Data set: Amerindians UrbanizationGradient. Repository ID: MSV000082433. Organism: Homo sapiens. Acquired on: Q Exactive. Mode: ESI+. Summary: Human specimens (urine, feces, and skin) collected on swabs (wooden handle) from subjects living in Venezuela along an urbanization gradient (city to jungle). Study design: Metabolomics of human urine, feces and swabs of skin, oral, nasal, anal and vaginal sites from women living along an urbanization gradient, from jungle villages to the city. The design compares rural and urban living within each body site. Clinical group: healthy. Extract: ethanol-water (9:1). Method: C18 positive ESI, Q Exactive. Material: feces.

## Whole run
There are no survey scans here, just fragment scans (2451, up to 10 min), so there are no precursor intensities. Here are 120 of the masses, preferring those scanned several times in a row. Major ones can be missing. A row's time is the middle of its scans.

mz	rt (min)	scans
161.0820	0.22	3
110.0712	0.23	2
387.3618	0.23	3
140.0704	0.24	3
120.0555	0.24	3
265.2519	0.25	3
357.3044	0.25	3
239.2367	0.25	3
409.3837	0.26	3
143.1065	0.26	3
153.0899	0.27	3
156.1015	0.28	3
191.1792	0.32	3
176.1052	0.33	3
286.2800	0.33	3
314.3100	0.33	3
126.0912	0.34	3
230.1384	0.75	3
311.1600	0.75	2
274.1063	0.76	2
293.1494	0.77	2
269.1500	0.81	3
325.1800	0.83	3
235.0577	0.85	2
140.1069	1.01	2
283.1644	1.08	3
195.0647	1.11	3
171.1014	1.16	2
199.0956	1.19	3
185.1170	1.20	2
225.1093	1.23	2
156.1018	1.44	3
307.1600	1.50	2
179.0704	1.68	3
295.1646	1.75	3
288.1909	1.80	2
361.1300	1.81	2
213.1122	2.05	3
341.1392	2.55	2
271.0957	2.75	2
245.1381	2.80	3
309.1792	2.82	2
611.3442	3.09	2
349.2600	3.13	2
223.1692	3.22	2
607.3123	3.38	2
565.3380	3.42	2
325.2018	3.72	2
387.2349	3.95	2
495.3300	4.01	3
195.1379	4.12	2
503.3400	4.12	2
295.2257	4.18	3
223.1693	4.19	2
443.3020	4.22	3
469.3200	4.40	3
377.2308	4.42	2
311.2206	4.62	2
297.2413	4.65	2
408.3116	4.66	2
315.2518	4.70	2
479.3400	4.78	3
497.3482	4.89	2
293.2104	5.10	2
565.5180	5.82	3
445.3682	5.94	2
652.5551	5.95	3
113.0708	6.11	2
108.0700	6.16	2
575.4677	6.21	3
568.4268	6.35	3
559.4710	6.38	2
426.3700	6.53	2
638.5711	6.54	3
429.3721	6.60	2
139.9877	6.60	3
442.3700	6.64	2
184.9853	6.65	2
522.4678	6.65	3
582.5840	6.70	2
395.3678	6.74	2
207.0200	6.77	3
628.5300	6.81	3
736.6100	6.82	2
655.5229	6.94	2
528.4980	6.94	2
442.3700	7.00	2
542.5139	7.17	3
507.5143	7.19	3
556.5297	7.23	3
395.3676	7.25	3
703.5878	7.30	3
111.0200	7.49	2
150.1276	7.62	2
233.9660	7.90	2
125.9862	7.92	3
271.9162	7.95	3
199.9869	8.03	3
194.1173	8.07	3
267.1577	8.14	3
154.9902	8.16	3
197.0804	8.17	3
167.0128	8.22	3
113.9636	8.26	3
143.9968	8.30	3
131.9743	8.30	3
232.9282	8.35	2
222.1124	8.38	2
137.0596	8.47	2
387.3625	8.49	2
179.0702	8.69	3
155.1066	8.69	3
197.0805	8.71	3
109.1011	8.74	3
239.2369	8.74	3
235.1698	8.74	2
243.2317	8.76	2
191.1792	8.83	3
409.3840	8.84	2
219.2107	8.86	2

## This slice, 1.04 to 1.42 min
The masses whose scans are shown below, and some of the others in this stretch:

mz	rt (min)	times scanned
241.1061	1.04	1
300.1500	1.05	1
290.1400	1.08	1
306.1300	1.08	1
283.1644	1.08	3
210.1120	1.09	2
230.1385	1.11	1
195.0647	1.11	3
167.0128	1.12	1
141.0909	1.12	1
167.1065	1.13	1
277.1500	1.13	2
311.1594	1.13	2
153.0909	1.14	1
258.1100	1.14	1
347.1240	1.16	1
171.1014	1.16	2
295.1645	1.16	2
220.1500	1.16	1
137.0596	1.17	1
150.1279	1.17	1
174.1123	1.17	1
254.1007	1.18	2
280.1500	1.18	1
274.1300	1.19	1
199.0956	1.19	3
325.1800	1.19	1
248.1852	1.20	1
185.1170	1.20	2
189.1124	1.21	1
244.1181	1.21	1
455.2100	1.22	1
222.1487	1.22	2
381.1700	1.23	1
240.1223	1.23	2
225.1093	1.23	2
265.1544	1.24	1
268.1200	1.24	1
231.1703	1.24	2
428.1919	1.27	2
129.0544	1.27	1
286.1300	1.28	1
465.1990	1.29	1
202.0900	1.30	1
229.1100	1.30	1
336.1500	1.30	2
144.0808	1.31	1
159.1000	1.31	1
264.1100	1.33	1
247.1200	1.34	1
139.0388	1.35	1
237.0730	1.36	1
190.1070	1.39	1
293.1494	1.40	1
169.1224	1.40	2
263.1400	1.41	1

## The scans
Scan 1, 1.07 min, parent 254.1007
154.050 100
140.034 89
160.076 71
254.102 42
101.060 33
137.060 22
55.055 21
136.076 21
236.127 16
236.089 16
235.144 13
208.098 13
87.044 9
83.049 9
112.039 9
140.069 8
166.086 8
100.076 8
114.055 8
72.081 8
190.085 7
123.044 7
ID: Likely formula C12H15NO5 ([M+H]+, ion C12H16NO5+).
Annotated peaks: m/z 55.055 C4H7+; m/z 72.081 C4H10N+; m/z 83.049 C5H7O+; m/z 87.044 C4H7O2+; m/z 100.076 C5H10NO+; m/z 101.060 C5H9O2+; m/z 112.039 C5H6NO2+; m/z 114.055 C5H8NO2+; m/z 123.044 C7H7O2+; m/z 136.076 C8H10NO+; m/z 137.060 C8H9O2+; m/z 140.034 C6H6NO3+; m/z 154.050 C7H8NO3+; m/z 160.076 C10H10NO+ (loss of C2H6O4); m/z 166.086 C9H12NO2+ (loss of C3H4O3); m/z 208.098 C11H14NO3+ (loss of CH2O2); m/z 254.102 C12H16NO5+ (precursor)

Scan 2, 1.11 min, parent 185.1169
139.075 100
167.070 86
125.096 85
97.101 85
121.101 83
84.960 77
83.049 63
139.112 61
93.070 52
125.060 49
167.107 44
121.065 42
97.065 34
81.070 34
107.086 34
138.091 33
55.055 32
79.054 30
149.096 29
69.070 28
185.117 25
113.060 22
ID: Likely formula C10H16O3 ([M+H]+, ion C10H17O3+).
Annotated peaks: m/z 55.055 C4H7+; m/z 69.070 C5H9+; m/z 79.054 C6H7+; m/z 81.070 C6H9+; m/z 83.049 C5H7O+; m/z 93.070 C7H9+ (loss of C3H8O3); m/z 97.065 C6H9O+ (loss of C4H8O2); m/z 97.101 C7H13+ (loss of C3H4O3); m/z 107.086 C8H11+ (loss of C2H6O3); m/z 113.060 C6H9O2+ (loss of C4H8O); m/z 121.065 C8H9O+; m/z 125.060 C7H9O2+ (loss of C3H8O); m/z 125.096 C8H13O+ (loss of C2H4O2); m/z 139.075 C8H11O2+ (loss of C2H6O); m/z 139.112 C9H15O+ (loss of CH2O2); m/z 149.096 C10H13O+ (loss of 2 H2O); m/z 167.107 C10H15O2+ (loss of H2O); m/z 185.117 C10H17O3+ (precursor)

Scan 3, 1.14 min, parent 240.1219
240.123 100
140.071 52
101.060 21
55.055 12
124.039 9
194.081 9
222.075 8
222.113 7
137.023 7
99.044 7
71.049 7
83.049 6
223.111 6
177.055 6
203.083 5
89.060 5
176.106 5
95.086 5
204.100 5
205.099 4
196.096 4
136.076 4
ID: Likely formula C12H17NO4 ([M+H]+, ion C12H18NO4+).
Annotated peaks: m/z 55.055 C4H7+; m/z 71.049 C4H7O+; m/z 83.049 C5H7O+; m/z 89.060 C4H9O2+; m/z 95.086 C7H11+; m/z 99.044 C5H7O2+; m/z 101.060 C5H9O2+; m/z 124.039 C6H6NO2+; m/z 136.076 C8H10NO+; m/z 137.023 C7H5O3+; m/z 140.071 C7H10NO2+; m/z 176.106 C11H14NO+ (loss of CH2O2 + H2O); m/z 177.055 C10H9O3+; m/z 194.081 C10H12NO3+ (loss of C2H6O); m/z 196.096 C10H14NO3+ (loss of C2H4O); m/z 222.113 C12H16NO3+ (loss of H2O); m/z 240.123 C12H18NO4+ (precursor)

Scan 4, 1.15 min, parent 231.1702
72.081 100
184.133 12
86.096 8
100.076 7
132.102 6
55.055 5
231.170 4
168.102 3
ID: Likely formula C11H22N2O3 ([M+H]+, ion C11H23N2O3+). Likely class: Carboxylic acids and derivatives.
Annotated peaks: m/z 55.055 C4H7+; m/z 72.081 C4H10N+; m/z 86.096 C5H12N+; m/z 100.076 C5H10NO+; m/z 132.102 C6H14NO2+ (loss of C5H9NO); m/z 184.133 C10H18NO2+ (loss of CH5NO); m/z 231.170 C11H23N2O3+ (precursor)
Possible structures for C11H22N2O3 [M+H]+ (probability): Valylleucine, CC(C)CC(NC(=O)C(N)C(C)C)C(=O)O (0.08); ValylIsoleucine, CCC(C)C(NC(=O)C(N)C(C)C)C(=O)O (0.05); none of these (0.87)

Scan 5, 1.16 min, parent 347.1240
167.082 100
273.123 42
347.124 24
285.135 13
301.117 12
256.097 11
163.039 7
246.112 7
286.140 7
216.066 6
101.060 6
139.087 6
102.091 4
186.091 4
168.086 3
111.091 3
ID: Likely formula C17H18N2O6 ([M+H]+, ion C17H19N2O6+).
Annotated peaks: m/z 101.060 C5H9O2+; m/z 139.087 C7H11N2O+; m/z 163.039 C9H7O3+; m/z 167.082 C8H11N2O2+; m/z 216.066 C12H10NO3+; m/z 246.112 C14H16NO3+; m/z 256.097 C15H14NO3+ (loss of C2H5NO3); m/z 273.123 C15H17N2O3+ (loss of C2H2O3); m/z 301.117 C16H17N2O4+ (loss of CH2O2); m/z 347.124 C17H19N2O6+ (precursor)

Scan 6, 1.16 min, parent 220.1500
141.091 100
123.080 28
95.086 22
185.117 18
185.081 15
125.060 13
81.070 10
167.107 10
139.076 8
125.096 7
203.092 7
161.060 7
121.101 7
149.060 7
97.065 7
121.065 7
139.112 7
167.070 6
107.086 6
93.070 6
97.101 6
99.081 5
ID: Formula: undetermined. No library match.

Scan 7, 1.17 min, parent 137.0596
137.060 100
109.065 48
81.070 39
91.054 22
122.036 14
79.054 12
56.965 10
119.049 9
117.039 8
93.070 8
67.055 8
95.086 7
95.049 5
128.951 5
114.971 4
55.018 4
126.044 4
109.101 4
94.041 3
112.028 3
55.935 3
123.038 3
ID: The ion is C8H9O2+.
Annotated peaks: m/z 55.018 C3H3O+ (loss of C5H6O); m/z 67.055 C5H7+ (loss of C3H2O2); m/z 79.054 C6H7+ (loss of C2H2O2); m/z 81.070 C6H9+ (loss of C2O2); m/z 91.054 C7H7+ (loss of CH2O2); m/z 93.070 C7H9+ (loss of CO2); m/z 95.049 C6H7O+ (loss of C2H2O); m/z 109.065 C7H9O+ (loss of CO); m/z 119.049 C8H7O+ (loss of H2O); m/z 122.036 C7H6O2+•; m/z 137.060 C8H9O2+ (precursor)

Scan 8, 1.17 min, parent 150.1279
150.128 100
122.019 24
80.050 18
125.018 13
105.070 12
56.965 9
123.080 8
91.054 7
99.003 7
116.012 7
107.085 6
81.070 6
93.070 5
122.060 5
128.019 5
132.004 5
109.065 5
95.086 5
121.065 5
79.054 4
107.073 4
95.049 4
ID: The ion is C10H16N+.

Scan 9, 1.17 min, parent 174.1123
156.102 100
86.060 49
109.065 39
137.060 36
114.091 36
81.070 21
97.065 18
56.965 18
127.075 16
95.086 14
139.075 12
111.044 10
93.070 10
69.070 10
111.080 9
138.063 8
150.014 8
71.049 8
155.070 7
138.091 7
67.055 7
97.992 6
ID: Likely formula C8H15NO3 ([M+H]+, ion C8H16NO3+).
Annotated peaks: m/z 67.055 C5H7+; m/z 69.070 C5H9+; m/z 71.049 C4H7O+; m/z 81.070 C6H9+ (loss of C2H7NO3); m/z 86.060 C4H8NO+ (loss of C4H8O2); m/z 93.070 C7H9+; m/z 95.086 C7H11+ (loss of CH5NO3); m/z 97.065 C6H9O+ (loss of C2H7NO2); m/z 109.065 C7H9O+; m/z 111.044 C6H7O2+; m/z 111.080 C7H11O+ (loss of CH5NO2); m/z 114.091 C6H12NO+ (loss of C2H4O2); m/z 127.075 C7H11O2+ (loss of CH5NO); m/z 138.091 C8H12NO+ (loss of 2 H2O); m/z 139.075 C8H11O2+ (loss of H2O + NH3); m/z 156.102 C8H14NO2+ (loss of H2O)

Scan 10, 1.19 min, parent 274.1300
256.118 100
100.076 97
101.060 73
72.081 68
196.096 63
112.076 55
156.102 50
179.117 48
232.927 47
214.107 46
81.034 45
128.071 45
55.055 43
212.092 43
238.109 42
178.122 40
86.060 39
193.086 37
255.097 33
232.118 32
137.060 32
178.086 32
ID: Best ion formula, uncertain: C12H20NO6+. A better scan would help confirm this.
Annotated peaks: m/z 55.055 C4H7+; m/z 72.081 C4H10N+; m/z 81.034 C5H5O+; m/z 86.060 C4H8NO+; m/z 100.076 C5H10NO+; m/z 101.060 C5H9O2+; m/z 112.076 C6H10NO+; m/z 128.071 C6H10NO2+; m/z 137.060 C8H9O2+; m/z 156.102 C8H14NO2+; m/z 178.086 C10H12NO2+; m/z 178.122 C11H16NO+ (loss of CH4O5); m/z 193.086 C11H13O3+; m/z 196.096 C10H14NO3+ (loss of C2H6O3); m/z 212.092 C10H14NO4+ (loss of C2H6O2); m/z 214.107 C10H16NO4+ (loss of C2H4O2); m/z 232.118 C10H18NO5+ (loss of C2H2O); m/z 238.109 C12H16NO4+ (loss of 2 H2O); m/z 256.118 C12H18NO5+ (loss of H2O)

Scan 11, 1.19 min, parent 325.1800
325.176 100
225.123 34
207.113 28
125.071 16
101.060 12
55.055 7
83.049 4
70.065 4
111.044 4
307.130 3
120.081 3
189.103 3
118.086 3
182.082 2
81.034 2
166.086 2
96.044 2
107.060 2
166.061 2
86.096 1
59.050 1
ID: By mass alone: 120.081 C8H10N+, 118.086 C5H12NO2+, 107.060 C6H7N2+, 70.065 C4H8N+, 55.055 C4H7+. Formula candidates: C13H29N2O5S+ 0.44. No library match.

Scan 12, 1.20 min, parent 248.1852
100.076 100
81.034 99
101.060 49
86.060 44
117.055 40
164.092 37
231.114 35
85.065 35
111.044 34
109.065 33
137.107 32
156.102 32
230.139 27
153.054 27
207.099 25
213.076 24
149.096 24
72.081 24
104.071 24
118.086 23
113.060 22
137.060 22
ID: The ion is C12H26NO4+. A better scan would help confirm this.
Annotated peaks: m/z 81.034 C5H5O+; m/z 85.065 C5H9O+; m/z 101.060 C5H9O2+; m/z 109.065 C7H9O+; m/z 111.044 C6H7O2+; m/z 113.060 C6H9O2+; m/z 117.055 C5H9O3+; m/z 149.096 C10H13O+; m/z 164.092 C6H14NO4+ (loss of C6H12)

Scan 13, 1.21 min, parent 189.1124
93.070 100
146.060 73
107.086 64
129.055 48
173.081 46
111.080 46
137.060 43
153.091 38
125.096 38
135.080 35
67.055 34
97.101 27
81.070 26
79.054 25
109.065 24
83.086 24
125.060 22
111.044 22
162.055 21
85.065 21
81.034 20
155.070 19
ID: Likely formula C9H16O4 ([M+H]+, ion C9H17O4+).
Annotated peaks: m/z 67.055 C5H7+; m/z 79.054 C6H7+; m/z 81.034 C5H5O+; m/z 81.070 C6H9+; m/z 83.086 C6H11+; m/z 85.065 C5H9O+; m/z 93.070 C7H9+; m/z 97.101 C7H13+ (loss of C2H4O4); m/z 107.086 C8H11+; m/z 109.065 C7H9O+; m/z 111.044 C6H7O2+; m/z 111.080 C7H11O+ (loss of C2H6O3); m/z 125.060 C7H9O2+; m/z 125.096 C8H13O+ (loss of CH2O2 + H2O); m/z 129.055 C6H9O3+ (loss of C3H8O); m/z 135.080 C9H11O+ (loss of 3 H2O); m/z 137.060 C8H9O2+; m/z 153.091 C9H13O2+ (loss of 2 H2O); m/z 155.070 C8H11O3+; m/z 173.081 C8H13O4+ (loss of CH4)

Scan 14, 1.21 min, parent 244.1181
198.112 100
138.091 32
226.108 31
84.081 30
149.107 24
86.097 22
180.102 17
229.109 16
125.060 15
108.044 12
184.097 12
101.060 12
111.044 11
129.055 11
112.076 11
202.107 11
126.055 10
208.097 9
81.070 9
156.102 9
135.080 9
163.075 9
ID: Likely formula C11H17NO5 ([M+H]+, ion C11H18NO5+).
Annotated peaks: m/z 81.070 C6H9+; m/z 84.081 C5H10N+; m/z 86.097 C5H12N+; m/z 101.060 C5H9O2+; m/z 108.044 C6H6NO+; m/z 111.044 C6H7O2+; m/z 112.076 C6H10NO+; m/z 125.060 C7H9O2+; m/z 126.055 C6H8NO2+; m/z 129.055 C6H9O3+; m/z 135.080 C9H11O+; m/z 138.091 C8H12NO+; m/z 156.102 C8H14NO2+ (loss of C3H4O3); m/z 163.075 C10H11O2+; m/z 180.102 C10H14NO2+ (loss of CH2O2 + H2O); m/z 184.097 C9H14NO3+ (loss of C2H4O2); m/z 198.112 C10H16NO3+ (loss of CH2O2); m/z 202.107 C9H16NO4+ (loss of C2H2O); m/z 208.097 C11H14NO3+ (loss of 2 H2O); m/z 226.108 C11H16NO4+ (loss of H2O)
Possible structures for C11H17NO5 [M+H]+ (probability): CC(C)C(NC(=O)CC=CCC(=O)O)C(=O)O (in silico) (0.14); none of these (0.86)

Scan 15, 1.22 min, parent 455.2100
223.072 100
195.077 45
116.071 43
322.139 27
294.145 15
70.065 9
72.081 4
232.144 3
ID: By mass alone: 116.071 C5H10NO2+, 70.065 C4H8N+. Formula: undetermined. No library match.

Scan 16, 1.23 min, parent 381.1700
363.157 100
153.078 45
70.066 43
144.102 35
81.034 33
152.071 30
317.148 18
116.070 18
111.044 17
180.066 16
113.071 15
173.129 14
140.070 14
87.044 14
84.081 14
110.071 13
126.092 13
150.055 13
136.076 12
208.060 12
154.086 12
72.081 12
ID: By mass alone: 152.071 C8H10NO2+, 136.076 C8H10NO+, 116.070 C5H10NO2+, 113.071 C5H9N2O+, 87.044 C4H7O2+, 84.081 C5H10N+, 72.081 C4H10N+, 70.066 C4H8N+. Often a marker: 70.066 (proline immonium); isomers are possible. Formula: undetermined. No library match.

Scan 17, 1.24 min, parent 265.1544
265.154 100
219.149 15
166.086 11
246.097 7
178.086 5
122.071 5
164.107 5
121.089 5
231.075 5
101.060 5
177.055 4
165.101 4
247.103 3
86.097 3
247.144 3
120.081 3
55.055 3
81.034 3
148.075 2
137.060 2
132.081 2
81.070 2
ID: Likely formula C14H20N2O3 ([M+H]+, ion C14H21N2O3+).
Annotated peaks: m/z 55.055 C4H7+; m/z 81.034 C5H5O+; m/z 81.070 C6H9+; m/z 86.097 C5H12N+; m/z 101.060 C5H9O2+; m/z 120.081 C8H10N+; m/z 132.081 C9H10N+; m/z 137.060 C8H9O2+; m/z 148.075 C9H10NO+; m/z 164.107 C10H14NO+; m/z 165.101 C9H13N2O+; m/z 166.086 C9H12NO2+ (loss of C5H9NO); m/z 177.055 C10H9O3+ (loss of C4H12N2); m/z 178.086 C10H12NO2+ (loss of C4H9NO); m/z 219.149 C13H19N2O+ (loss of CH2O2); m/z 247.144 C14H19N2O2+ (loss of H2O); m/z 265.154 C14H21N2O3+ (precursor)
Possible structures for C14H20N2O3 [M+H]+ (probability): CC(C)C(NC(=O)CNCc1ccccc1)C(=O)O (0.07); Valylphenylalanine, CC(C)C(N)C(=O)NC(Cc1ccccc1)C(=O)O (0.06); Phenylalanylvaline, CC(C)C(NC(=O)C(N)Cc1ccccc1)C(=O)O (0.03); none of these (0.84)

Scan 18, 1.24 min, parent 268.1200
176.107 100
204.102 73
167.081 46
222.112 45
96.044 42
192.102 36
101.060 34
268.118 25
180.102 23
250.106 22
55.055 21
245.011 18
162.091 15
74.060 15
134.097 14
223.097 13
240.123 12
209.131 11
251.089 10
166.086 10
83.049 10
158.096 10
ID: By mass alone: 158.096 C11H12N+, 134.097 C9H12N+, 74.060 C3H8NO+, 55.055 C4H7+. Formula candidates: C13H19ClN3O+ 0.10. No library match.

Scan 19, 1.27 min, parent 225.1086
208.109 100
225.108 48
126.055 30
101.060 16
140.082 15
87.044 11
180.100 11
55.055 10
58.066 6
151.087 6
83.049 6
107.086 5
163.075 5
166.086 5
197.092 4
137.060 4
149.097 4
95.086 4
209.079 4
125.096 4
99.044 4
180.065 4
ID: Best ion formula, uncertain: C10H18NaO4+. A better scan would help confirm this.

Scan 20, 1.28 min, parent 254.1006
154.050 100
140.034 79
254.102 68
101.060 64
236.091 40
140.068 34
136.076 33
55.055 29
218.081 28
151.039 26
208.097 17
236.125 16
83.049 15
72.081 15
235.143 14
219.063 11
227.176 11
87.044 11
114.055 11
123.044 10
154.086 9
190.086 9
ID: Best ion formula, uncertain: C12H16NO5+.
Annotated peaks: m/z 55.055 C4H7+; m/z 72.081 C4H10N+; m/z 83.049 C5H7O+; m/z 87.044 C4H7O2+; m/z 101.060 C5H9O2+; m/z 114.055 C5H8NO2+; m/z 123.044 C7H7O2+; m/z 136.076 C8H10NO+; m/z 140.034 C6H6NO3+; m/z 151.039 C8H7O3+; m/z 154.050 C7H8NO3+; m/z 154.086 C8H12NO2+; m/z 190.086 C11H12NO2+ (loss of CH2O2 + H2O); m/z 208.097 C11H14NO3+ (loss of CH2O2); m/z 218.081 C12H12NO3+ (loss of 2 H2O); m/z 236.091 C12H14NO4+ (loss of H2O); m/z 254.102 C12H16NO5+ (precursor)

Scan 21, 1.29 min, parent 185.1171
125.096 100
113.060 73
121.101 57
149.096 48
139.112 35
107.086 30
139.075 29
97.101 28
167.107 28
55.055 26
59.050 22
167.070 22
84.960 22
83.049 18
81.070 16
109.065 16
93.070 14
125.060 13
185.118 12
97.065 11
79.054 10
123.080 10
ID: Likely formula C10H16O3 ([M+H]+, ion C10H17O3+).
Annotated peaks: m/z 55.055 C4H7+; m/z 59.050 C3H7O+; m/z 79.054 C6H7+; m/z 81.070 C6H9+; m/z 83.049 C5H7O+; m/z 93.070 C7H9+ (loss of C3H8O3); m/z 97.065 C6H9O+ (loss of C4H8O2); m/z 97.101 C7H13+ (loss of C3H4O3); m/z 107.086 C8H11+ (loss of C2H6O3); m/z 109.065 C7H9O+ (loss of C3H8O2); m/z 113.060 C6H9O2+ (loss of C4H8O); m/z 123.080 C8H11O+ (loss of C2H6O2); m/z 125.060 C7H9O2+ (loss of C3H8O); m/z 125.096 C8H13O+ (loss of C2H4O2); m/z 139.075 C8H11O2+ (loss of C2H6O); m/z 139.112 C9H15O+ (loss of CH2O2); m/z 149.096 C10H13O+ (loss of 2 H2O); m/z 167.107 C10H15O2+ (loss of H2O); m/z 185.118 C10H17O3+ (precursor)

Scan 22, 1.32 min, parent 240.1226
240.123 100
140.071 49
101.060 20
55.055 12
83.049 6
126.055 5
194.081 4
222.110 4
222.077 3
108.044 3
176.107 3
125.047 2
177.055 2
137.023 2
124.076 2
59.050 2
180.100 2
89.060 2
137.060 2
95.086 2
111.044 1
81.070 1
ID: Best ion formula, uncertain: C12H18NO4+.
Annotated peaks: m/z 55.055 C4H7+; m/z 83.049 C5H7O+; m/z 101.060 C5H9O2+; m/z 108.044 C6H6NO+; m/z 126.055 C6H8NO2+; m/z 137.023 C7H5O3+; m/z 140.071 C7H10NO2+; m/z 176.107 C11H14NO+ (loss of CH2O2 + H2O); m/z 177.055 C10H9O3+; m/z 194.081 C10H12NO3+ (loss of C2H6O); m/z 240.123 C12H18NO4+ (precursor)

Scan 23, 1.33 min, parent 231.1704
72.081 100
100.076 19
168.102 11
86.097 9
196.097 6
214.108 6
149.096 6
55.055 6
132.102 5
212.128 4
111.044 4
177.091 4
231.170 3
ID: Likely formula C11H22N2O3 ([M+H]+, ion C11H23N2O3+). Likely class: Carboxylic acids and derivatives.
Annotated peaks: m/z 55.055 C4H7+; m/z 72.081 C4H10N+; m/z 86.097 C5H12N+; m/z 100.076 C5H10NO+; m/z 132.102 C6H14NO2+ (loss of C5H9NO); m/z 149.096 C10H13O+; m/z 168.102 C9H14NO2+; m/z 231.170 C11H23N2O3+ (precursor)
Possible structures for C11H22N2O3 [M+H]+ (probability): ValylIsoleucine, CCC(C)C(NC(=O)C(N)C(C)C)C(=O)O (0.09); Valylleucine, CC(C)CC(NC(=O)C(N)C(C)C)C(=O)O (0.05); none of these (0.86)

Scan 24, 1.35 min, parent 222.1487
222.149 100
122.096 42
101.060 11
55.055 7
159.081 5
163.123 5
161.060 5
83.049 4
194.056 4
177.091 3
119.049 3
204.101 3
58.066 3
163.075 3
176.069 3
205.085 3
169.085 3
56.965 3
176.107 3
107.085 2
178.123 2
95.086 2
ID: The ion is C13H20NO2+.
Annotated peaks: m/z 55.055 C4H7+; m/z 58.066 C3H8N+; m/z 83.049 C5H7O+; m/z 95.086 C7H11+; m/z 101.060 C5H9O2+; m/z 107.085 C8H11+; m/z 119.049 C8H7O+; m/z 122.096 C8H12N+; m/z 159.081 C11H11O+; m/z 163.075 C10H11O2+ (loss of C3H9N); m/z 176.107 C11H14NO+ (loss of C2H6O); m/z 177.091 C11H13O2+ (loss of C2H7N); m/z 178.123 C11H16NO+ (loss of C2H4O); m/z 222.149 C13H20NO2+ (precursor)

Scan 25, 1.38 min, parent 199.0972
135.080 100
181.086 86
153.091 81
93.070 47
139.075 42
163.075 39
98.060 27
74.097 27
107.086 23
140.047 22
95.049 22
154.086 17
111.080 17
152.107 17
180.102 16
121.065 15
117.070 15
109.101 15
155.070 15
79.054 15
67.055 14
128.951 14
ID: Likely formula C10H14O4 ([M+H]+, ion C10H15O4+).
Annotated peaks: m/z 67.055 C5H7+; m/z 79.054 C6H7+; m/z 93.070 C7H9+; m/z 95.049 C6H7O+; m/z 107.086 C8H11+ (loss of C2H4O4); m/z 109.101 C8H13+ (loss of C2H2O4); m/z 111.080 C7H11O+ (loss of C3H4O3); m/z 117.070 C9H9+; m/z 121.065 C8H9O+ (loss of C2H6O3); m/z 135.080 C9H11O+ (loss of CH2O2 + H2O); m/z 139.075 C8H11O2+ (loss of C2H4O2); m/z 140.047 C7H8O3+•; m/z 153.091 C9H13O2+ (loss of CH2O2); m/z 155.070 C8H11O3+ (loss of C2H4O); m/z 163.075 C10H11O2+ (loss of 2 H2O); m/z 181.086 C10H13O3+ (loss of H2O)

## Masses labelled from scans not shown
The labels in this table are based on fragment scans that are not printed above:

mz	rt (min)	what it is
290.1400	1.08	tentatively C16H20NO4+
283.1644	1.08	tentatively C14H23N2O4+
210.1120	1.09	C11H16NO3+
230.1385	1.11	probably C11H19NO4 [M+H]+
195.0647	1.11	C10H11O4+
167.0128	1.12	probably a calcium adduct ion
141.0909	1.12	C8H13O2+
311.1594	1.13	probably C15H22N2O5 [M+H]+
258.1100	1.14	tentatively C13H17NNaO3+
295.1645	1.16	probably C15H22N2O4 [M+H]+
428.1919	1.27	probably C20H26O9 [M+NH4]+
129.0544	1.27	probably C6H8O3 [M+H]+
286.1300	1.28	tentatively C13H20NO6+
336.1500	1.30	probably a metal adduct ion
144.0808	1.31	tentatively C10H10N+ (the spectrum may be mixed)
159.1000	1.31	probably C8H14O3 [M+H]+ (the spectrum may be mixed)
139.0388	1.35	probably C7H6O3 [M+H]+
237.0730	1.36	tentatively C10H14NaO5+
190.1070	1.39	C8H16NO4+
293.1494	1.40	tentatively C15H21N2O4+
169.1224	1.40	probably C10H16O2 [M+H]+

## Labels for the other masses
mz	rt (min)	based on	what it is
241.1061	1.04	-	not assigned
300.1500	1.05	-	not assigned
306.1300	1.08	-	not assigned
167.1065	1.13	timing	probably [M+H-H2O]+ of the molecule that gives 185.1170 (C10H16O3)
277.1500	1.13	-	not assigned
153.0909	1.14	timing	probably [M+H-2H2O]+ of the molecule that gives 189.1124 (C9H16O4)
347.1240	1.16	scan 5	probably C17H18N2O6 [M+H]+
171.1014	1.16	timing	probably [M+H-H2O]+ of the molecule that gives 189.1124 (C9H16O4)
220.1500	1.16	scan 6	not assigned
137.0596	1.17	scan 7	C8H9O2+
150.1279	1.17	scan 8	probably C10H16N+
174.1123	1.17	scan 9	probably C8H15NO3 [M+H]+
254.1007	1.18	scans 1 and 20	probably C12H15NO5 [M+H]+
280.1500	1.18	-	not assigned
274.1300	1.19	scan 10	tentatively C12H20NO6+
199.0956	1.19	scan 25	probably C10H14O4 [M+H]+
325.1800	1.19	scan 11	not assigned
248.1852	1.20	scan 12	probably C12H26NO4+
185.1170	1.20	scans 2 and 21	probably C10H16O3 [M+H]+
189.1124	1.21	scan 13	probably C9H16O4 [M+H]+
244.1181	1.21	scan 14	probably C11H17NO5 [M+H]+
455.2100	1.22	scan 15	not assigned
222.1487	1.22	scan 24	C13H20NO2+
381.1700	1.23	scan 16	not assigned
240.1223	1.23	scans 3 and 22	probably C12H17NO4 [M+H]+
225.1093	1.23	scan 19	tentatively C10H18NaO4+
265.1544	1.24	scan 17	probably C14H20N2O3 [M+H]+
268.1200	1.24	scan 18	not assigned
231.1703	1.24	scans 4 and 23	probably C11H22N2O3 [M+H]+
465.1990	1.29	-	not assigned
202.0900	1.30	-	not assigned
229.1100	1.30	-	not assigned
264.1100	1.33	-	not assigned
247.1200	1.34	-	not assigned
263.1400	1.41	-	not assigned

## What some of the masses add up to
- At 1.20 min, 2 masses probably come from one molecule, C10H16O3: 185.1170 [M+H]+ and 167.1065 [M+H-H2O]+.
- At 1.21 min, 3 masses probably come from one molecule, C9H16O4: 189.1124 [M+H]+, 171.1014 [M+H-H2O]+ and 153.0909 [M+H-2H2O]+.